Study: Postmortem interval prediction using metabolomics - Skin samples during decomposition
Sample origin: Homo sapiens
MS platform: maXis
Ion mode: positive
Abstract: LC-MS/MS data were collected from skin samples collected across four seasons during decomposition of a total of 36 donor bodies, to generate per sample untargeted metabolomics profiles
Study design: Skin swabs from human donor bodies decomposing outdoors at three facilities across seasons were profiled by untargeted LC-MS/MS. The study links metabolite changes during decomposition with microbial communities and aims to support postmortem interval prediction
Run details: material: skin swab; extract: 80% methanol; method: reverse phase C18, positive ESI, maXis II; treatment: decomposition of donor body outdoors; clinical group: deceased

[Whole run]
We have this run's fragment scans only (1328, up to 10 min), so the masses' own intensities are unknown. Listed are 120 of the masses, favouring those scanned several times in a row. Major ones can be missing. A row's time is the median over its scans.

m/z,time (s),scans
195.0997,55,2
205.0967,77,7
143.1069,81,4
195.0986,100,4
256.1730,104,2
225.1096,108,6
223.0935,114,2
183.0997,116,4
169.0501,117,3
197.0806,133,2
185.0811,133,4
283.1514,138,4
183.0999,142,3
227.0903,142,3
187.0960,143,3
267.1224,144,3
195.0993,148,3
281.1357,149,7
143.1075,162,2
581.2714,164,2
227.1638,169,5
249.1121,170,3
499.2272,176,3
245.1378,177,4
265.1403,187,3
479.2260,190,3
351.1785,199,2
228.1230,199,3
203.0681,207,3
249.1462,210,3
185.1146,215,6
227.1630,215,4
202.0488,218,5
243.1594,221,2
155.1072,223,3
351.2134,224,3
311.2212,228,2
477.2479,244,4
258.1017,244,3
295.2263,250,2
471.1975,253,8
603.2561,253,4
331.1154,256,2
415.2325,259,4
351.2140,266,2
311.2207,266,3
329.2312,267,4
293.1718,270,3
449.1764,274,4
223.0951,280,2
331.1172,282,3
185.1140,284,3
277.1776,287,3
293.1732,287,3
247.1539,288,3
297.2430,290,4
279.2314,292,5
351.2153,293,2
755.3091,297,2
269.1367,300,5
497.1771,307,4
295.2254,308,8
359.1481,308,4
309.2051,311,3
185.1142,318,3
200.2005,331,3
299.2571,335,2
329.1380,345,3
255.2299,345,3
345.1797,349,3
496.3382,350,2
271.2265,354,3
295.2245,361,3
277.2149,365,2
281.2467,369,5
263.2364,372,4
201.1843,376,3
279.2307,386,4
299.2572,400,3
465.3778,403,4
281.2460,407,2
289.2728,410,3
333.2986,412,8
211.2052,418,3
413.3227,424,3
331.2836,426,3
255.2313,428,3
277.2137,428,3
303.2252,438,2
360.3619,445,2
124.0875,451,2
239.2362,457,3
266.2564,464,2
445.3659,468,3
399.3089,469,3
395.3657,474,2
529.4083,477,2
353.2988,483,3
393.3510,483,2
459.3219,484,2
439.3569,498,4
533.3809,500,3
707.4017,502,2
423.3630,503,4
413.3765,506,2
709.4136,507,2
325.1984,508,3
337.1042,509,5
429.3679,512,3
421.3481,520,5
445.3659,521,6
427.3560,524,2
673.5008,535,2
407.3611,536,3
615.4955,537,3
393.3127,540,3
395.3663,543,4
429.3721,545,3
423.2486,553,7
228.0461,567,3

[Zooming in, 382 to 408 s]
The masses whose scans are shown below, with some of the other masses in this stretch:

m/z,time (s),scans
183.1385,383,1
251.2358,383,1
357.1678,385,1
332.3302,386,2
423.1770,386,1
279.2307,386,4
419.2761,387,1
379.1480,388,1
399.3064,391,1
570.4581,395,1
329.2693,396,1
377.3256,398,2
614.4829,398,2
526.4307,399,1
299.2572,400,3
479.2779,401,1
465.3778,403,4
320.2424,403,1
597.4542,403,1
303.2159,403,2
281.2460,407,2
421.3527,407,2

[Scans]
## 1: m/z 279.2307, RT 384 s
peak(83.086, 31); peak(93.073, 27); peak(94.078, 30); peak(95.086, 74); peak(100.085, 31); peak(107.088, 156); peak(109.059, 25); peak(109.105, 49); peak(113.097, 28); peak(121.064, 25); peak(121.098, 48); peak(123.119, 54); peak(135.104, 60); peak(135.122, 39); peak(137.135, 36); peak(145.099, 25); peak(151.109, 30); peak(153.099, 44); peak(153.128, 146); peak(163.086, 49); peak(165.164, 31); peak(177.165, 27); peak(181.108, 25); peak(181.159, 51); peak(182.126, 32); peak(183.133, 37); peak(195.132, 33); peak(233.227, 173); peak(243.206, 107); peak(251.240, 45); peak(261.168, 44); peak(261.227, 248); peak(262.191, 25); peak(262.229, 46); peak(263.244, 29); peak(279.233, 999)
Tentative composition C18H31O2+.

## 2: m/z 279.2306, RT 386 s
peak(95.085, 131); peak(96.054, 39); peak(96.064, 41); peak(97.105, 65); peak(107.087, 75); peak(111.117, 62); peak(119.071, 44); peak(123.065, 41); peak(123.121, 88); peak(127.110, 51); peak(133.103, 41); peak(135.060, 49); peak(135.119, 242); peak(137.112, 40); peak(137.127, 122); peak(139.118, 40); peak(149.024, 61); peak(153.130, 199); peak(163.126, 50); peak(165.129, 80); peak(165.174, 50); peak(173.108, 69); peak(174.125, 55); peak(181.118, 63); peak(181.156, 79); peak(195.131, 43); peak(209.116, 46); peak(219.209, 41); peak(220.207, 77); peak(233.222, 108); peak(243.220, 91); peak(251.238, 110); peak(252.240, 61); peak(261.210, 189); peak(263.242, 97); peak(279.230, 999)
Tentative composition C18H31O2+.

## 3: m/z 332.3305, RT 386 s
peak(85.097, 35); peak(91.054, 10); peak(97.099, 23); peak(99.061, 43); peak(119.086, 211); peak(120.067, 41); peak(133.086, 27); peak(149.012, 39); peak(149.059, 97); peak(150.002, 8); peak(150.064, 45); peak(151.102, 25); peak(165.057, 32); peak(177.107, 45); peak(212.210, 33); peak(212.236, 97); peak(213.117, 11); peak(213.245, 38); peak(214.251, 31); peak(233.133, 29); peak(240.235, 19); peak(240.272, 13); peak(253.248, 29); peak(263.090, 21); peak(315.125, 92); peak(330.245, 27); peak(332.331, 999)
Tentative composition C23H42N+.

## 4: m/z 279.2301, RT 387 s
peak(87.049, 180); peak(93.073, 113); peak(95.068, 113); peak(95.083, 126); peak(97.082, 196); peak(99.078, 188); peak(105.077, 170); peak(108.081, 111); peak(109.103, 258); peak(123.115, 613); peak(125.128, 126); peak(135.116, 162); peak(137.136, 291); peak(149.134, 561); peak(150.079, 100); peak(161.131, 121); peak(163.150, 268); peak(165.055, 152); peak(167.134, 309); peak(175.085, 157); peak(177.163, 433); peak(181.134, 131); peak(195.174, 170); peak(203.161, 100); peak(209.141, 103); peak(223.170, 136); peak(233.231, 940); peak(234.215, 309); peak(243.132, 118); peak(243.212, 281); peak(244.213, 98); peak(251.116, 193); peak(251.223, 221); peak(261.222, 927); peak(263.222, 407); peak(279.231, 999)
Tentative composition C18H31O2+. Some main peaks are unassigned, so the spectrum may be mixed.

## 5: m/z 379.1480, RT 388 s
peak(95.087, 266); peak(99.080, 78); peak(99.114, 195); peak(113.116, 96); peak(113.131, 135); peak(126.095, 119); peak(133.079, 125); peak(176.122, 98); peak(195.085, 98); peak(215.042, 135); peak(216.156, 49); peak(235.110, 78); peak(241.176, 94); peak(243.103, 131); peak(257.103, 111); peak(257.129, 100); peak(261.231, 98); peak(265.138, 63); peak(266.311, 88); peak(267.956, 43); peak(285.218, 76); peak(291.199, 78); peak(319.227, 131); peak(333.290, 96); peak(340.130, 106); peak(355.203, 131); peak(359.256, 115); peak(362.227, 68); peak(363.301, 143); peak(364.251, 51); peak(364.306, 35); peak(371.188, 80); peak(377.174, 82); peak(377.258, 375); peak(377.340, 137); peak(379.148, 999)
Tentative composition C21H24NaO5+. This ion alone may not settle the call.

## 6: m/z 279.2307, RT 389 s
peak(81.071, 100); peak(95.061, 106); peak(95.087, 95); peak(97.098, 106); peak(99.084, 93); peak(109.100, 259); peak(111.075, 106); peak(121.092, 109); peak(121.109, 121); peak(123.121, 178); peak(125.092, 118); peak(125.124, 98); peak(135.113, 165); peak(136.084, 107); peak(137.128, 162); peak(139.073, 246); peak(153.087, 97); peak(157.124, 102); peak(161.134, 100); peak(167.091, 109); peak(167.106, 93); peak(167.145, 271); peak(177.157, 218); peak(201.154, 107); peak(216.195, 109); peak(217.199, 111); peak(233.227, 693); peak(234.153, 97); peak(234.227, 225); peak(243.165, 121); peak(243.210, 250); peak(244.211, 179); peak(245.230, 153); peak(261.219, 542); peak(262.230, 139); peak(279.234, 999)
The ion is C18H31O2+.

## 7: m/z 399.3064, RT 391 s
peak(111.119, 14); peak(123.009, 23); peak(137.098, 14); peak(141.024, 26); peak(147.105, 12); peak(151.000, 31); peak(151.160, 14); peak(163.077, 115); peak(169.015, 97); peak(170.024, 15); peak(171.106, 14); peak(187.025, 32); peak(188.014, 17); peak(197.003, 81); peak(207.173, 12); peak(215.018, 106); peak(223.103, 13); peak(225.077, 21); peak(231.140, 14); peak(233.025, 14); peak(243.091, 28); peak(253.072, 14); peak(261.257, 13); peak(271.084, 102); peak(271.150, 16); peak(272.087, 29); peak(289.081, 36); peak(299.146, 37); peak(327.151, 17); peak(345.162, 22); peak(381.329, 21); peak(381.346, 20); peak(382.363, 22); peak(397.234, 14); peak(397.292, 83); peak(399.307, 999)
Tentative composition C21H44NaO5+. This ion alone may not settle the call.

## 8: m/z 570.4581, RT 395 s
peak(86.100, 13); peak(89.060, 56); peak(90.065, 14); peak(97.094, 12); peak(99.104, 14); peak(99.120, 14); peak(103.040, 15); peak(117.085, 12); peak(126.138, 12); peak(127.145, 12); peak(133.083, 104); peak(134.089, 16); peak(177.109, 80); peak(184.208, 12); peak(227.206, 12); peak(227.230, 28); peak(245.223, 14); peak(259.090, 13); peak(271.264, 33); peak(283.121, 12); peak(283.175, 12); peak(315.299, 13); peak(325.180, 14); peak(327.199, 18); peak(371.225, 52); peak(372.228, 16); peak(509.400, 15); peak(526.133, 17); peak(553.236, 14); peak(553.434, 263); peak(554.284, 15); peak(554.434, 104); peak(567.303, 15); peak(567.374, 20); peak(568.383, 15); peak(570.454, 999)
Tentative composition C29H64NO9+. This ion alone may not settle the call. Estimated probability 0.72.
Peak assignments:
- 89.060 C4H9O2+
- 103.040 C4H7O3+
- 184.208 C12H26N+
- 271.264 C17H35O2+
- 283.175 C12H27O7+
- 327.199 C14H31O8+
- 371.225 C16H35O9+
- 509.400 C27H57O8+ (C2H7NO lost)
- 553.434 C29H61O9+ (NH3 lost)
- 570.454 C29H64NO9+ precursor

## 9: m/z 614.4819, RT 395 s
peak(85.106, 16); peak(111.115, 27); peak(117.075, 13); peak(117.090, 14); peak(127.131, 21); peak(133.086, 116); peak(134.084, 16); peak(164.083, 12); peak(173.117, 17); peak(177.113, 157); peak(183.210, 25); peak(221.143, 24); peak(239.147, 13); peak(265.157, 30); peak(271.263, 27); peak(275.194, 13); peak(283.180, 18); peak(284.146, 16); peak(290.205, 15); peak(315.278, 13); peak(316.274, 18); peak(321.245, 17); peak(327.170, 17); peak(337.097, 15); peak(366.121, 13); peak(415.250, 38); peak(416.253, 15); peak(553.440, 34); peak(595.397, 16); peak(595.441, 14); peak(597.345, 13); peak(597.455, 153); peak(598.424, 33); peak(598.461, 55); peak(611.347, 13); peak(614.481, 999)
Tentative composition C31H68NO10+. Estimated probability 0.57.
Candidates for C31H64O10 [M+NH4]+, with the chance of each:
- CCCCCCCCCCCCCOCCOCCOCCOCCOCCOCCOCCOCCOCCO: 0.37
- CC(C)CCCCCCCCCCOCCOCCOCCOCCOCCOCCOCCOCCOCCO: 0.09
- something else: 0.54
Peak assignments:
- 111.115 C8H15+
- 117.090 C6H13O2+
- 133.086 C6H13O3+
- 173.117 C9H17O3+
- 177.113 C8H17O4+
- 183.210 C13H27+
- 239.147 C10H23O6+
- 265.157 C19H21O+
- 271.263 C17H35O2+
- 415.250 C18H39O10+
- 597.455 C31H65O10+ (NH3 lost)
- 614.481 C31H68NO10+ precursor

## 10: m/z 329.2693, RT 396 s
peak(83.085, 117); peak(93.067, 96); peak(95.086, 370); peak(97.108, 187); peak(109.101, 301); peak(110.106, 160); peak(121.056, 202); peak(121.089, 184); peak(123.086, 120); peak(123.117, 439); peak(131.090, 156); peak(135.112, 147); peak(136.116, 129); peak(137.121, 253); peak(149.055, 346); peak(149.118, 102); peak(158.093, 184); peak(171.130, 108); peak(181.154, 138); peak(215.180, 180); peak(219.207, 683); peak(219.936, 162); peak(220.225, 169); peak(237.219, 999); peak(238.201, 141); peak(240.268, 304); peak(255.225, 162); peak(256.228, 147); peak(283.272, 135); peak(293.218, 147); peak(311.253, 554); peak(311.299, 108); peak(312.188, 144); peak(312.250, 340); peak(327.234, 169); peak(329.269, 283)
Tentative composition C19H37O4+. Some main peaks are unassigned, so the spectrum may be mixed.

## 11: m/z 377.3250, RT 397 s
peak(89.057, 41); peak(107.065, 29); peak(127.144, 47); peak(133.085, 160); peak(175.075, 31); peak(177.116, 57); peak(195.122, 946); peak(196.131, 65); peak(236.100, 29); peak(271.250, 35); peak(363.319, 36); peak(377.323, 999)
Ion C21H45O5+, likely [M+H]+ of C21H44O5; structure open. A better scan would help confirm this. Estimated probability 0.87.
Candidates for C21H44O5 [M+H]+, with the chance of each:
- 2-[2-[2-(2-tridecoxyethoxy)ethoxy]ethoxy]ethanol, CCCCCCCCCCCCCOCCOCCOCCOCCO: 0.31
- 2-[2-[2-(2-tridecan-6-yloxyethoxy)ethoxy]ethoxy]ethanol, CCCCCCCC(CCCCC)OCCOCCOCCOCCO: 0.05
- 2-[2-[2-(2-tridecan-5-yloxyethoxy)ethoxy]ethoxy]ethanol, CCCCCCCCC(CCCC)OCCOCCOCCOCCO: 0.04
- 1-[2-[2-[2-(2-pentoxyethoxy)ethoxy]ethoxy]ethoxy]octane, CCCCCCCCOCCOCCOCCOCCOCCCCC: 0.03
- 1-[2-[2-[2-(2-hexoxyethoxy)ethoxy]ethoxy]ethoxy]heptane, CCCCCCCOCCOCCOCCOCCOCCCCCC: 0.03
- something else: 0.54
Peak assignments:
- 195.122 C8H19O5+
- 377.323 C21H45O5+ precursor

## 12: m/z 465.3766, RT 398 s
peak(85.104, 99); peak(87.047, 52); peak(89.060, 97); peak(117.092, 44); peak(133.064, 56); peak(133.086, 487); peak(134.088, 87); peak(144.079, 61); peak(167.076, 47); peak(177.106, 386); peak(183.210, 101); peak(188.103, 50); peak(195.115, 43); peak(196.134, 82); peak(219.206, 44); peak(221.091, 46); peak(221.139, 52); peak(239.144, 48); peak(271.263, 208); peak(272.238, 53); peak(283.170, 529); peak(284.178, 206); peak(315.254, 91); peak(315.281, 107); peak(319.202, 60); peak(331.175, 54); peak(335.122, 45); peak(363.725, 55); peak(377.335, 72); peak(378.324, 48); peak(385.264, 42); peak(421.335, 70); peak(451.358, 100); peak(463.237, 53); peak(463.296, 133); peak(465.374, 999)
Tentative composition C25H53O7+.

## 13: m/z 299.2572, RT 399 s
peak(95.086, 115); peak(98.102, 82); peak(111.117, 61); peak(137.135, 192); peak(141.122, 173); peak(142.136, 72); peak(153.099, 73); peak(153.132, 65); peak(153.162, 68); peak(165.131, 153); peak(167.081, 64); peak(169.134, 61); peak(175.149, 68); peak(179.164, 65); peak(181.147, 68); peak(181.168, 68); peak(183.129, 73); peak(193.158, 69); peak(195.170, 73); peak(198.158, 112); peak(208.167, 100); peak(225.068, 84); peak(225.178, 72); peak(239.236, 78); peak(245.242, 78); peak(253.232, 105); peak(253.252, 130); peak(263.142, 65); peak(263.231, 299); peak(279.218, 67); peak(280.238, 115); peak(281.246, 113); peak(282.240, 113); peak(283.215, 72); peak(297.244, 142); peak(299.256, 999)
Tentative composition C18H35O3+.

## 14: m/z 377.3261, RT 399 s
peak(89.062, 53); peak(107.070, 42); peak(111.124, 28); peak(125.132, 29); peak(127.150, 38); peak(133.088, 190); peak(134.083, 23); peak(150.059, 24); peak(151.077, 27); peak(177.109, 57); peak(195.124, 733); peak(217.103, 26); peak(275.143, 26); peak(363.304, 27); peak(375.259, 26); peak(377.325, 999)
Ion C21H45O5+, likely [M+H]+ of C21H44O5; structure open. A better scan would help confirm this. Estimated probability 0.89.
Candidates for C21H44O5 [M+H]+, with the chance of each:
- 2-[2-[2-(2-tridecoxyethoxy)ethoxy]ethoxy]ethanol, CCCCCCCCCCCCCOCCOCCOCCOCCO: 0.31
- 1-[2-[2-[2-(2-pentoxyethoxy)ethoxy]ethoxy]ethoxy]octane, CCCCCCCCOCCOCCOCCOCCOCCCCC: 0.04
- 2-[2-[2-(2-tridecan-6-yloxyethoxy)ethoxy]ethoxy]ethanol, CCCCCCCC(CCCCC)OCCOCCOCCOCCO: 0.03
- 2-[2-[2-(2-tridecan-7-yloxyethoxy)ethoxy]ethoxy]ethanol, CCCCCCC(CCCCCC)OCCOCCOCCOCCO: 0.03
- 2-[2-[2-(2-tridecan-5-yloxyethoxy)ethoxy]ethoxy]ethanol, CCCCCCCCC(CCCC)OCCOCCOCCOCCO: 0.03
- something else: 0.56
Peak assignments:
- 107.070 C4H11O3+
- 125.132 C9H17+
- 195.124 C8H19O5+
- 377.325 C21H45O5+ precursor

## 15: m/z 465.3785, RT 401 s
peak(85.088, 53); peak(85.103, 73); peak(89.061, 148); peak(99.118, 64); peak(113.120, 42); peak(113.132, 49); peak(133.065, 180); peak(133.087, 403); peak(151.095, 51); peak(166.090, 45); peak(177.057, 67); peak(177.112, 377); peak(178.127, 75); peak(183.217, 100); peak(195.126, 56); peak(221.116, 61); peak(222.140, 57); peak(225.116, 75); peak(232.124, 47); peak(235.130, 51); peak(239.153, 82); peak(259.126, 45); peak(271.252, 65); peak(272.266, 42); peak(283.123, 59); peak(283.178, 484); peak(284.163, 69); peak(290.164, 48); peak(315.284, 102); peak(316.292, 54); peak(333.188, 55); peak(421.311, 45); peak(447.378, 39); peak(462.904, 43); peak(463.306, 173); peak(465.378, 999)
Ion C25H53O7+, likely [M+H]+ of C25H52O7; structure open. Estimated probability 0.78. Likely class: Organooxygen compounds.
Candidates for C25H52O7 [M+H]+, with the chance of each:
- CCCCCCCCCCCCCOCCOCCOCCOCCOCCOCCO: 0.31
- CCCCCCCCOCCOCCOCCOCCOCCOCCOCCCCC: 0.09
- CCCCCCCOCCOCCOCCOCCOCCOCCOCCCCCC: 0.08
- CCCCCCCC(CCCCC)OCCOCCOCCOCCOCCOCCO: 0.04
- CCCCCCCCCCCCCCOCCOCCOCCOCCOCC(O)CO: 0.03
- something else: 0.45
Peak assignments:
- 99.118 C7H15+
- 113.132 C8H17+
- 133.065 C9H9O+
- 151.095 C6H15O4+
- 283.178 C12H27O7+
- 465.378 C25H53O7+ precursor

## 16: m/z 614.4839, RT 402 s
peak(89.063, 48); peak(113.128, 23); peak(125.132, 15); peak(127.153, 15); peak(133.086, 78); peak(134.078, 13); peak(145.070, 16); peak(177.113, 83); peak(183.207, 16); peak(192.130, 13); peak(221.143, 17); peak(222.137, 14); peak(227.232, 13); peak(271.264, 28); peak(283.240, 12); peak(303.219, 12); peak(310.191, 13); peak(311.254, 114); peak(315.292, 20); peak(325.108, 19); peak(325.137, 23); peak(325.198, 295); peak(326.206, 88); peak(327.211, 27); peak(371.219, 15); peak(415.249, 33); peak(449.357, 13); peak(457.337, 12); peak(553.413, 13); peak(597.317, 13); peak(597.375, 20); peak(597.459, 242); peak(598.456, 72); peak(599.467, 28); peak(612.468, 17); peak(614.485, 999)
Tentative composition C31H68NO10+. A better scan would help confirm this.

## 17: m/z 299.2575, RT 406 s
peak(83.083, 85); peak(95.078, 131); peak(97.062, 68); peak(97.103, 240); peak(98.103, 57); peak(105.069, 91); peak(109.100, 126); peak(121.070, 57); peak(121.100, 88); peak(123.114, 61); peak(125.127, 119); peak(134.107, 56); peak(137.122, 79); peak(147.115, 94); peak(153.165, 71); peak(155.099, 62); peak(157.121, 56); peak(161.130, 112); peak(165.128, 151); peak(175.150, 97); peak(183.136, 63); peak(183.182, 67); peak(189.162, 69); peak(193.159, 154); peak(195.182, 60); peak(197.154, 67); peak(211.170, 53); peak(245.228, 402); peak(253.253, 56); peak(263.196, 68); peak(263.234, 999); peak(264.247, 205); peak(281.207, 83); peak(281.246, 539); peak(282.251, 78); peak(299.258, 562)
The ion is C18H35O3+.

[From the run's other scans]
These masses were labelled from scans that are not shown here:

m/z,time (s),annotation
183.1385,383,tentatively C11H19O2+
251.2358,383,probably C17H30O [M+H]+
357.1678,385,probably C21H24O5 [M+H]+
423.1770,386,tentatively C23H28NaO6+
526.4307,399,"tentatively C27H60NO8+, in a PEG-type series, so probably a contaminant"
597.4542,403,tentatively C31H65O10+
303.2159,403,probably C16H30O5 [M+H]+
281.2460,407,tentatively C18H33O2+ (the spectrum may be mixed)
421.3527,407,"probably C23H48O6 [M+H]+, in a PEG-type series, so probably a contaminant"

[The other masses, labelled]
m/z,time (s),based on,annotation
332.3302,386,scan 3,tentatively C23H42N+
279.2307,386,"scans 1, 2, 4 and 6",tentatively C18H31O2+
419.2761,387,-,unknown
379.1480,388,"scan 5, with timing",probably [M+Na]+ of the molecule that gives 357.1678 (C21H24O5)
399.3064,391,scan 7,tentatively C21H44NaO5+
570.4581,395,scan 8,"tentatively C29H64NO9+, in a PEG-type series, so probably a contaminant"
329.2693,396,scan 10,tentatively C19H37O4+ (the spectrum may be mixed)
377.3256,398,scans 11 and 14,"probably C21H44O5 [M+H]+, in a PEG-type series, so probably a contaminant"
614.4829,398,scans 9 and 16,"tentatively C31H68NO10+, in a PEG-type series, so probably a contaminant"
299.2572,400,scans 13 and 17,tentatively C18H35O3+
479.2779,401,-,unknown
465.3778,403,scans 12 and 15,"probably C25H52O7 [M+H]+, in a PEG-type series, so probably a contaminant"
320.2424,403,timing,probably [M+NH4]+ of the molecule that gives 303.2159 (C16H30O5)

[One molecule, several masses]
- At 385 s, 2 masses probably come from one molecule, C21H24O5: 357.1678 [M+H]+ and 379.1480 [M+Na]+.
- At 403 s, 2 masses probably come from one molecule, C16H30O5: 303.2159 [M+H]+ and 320.2424 [M+NH4]+.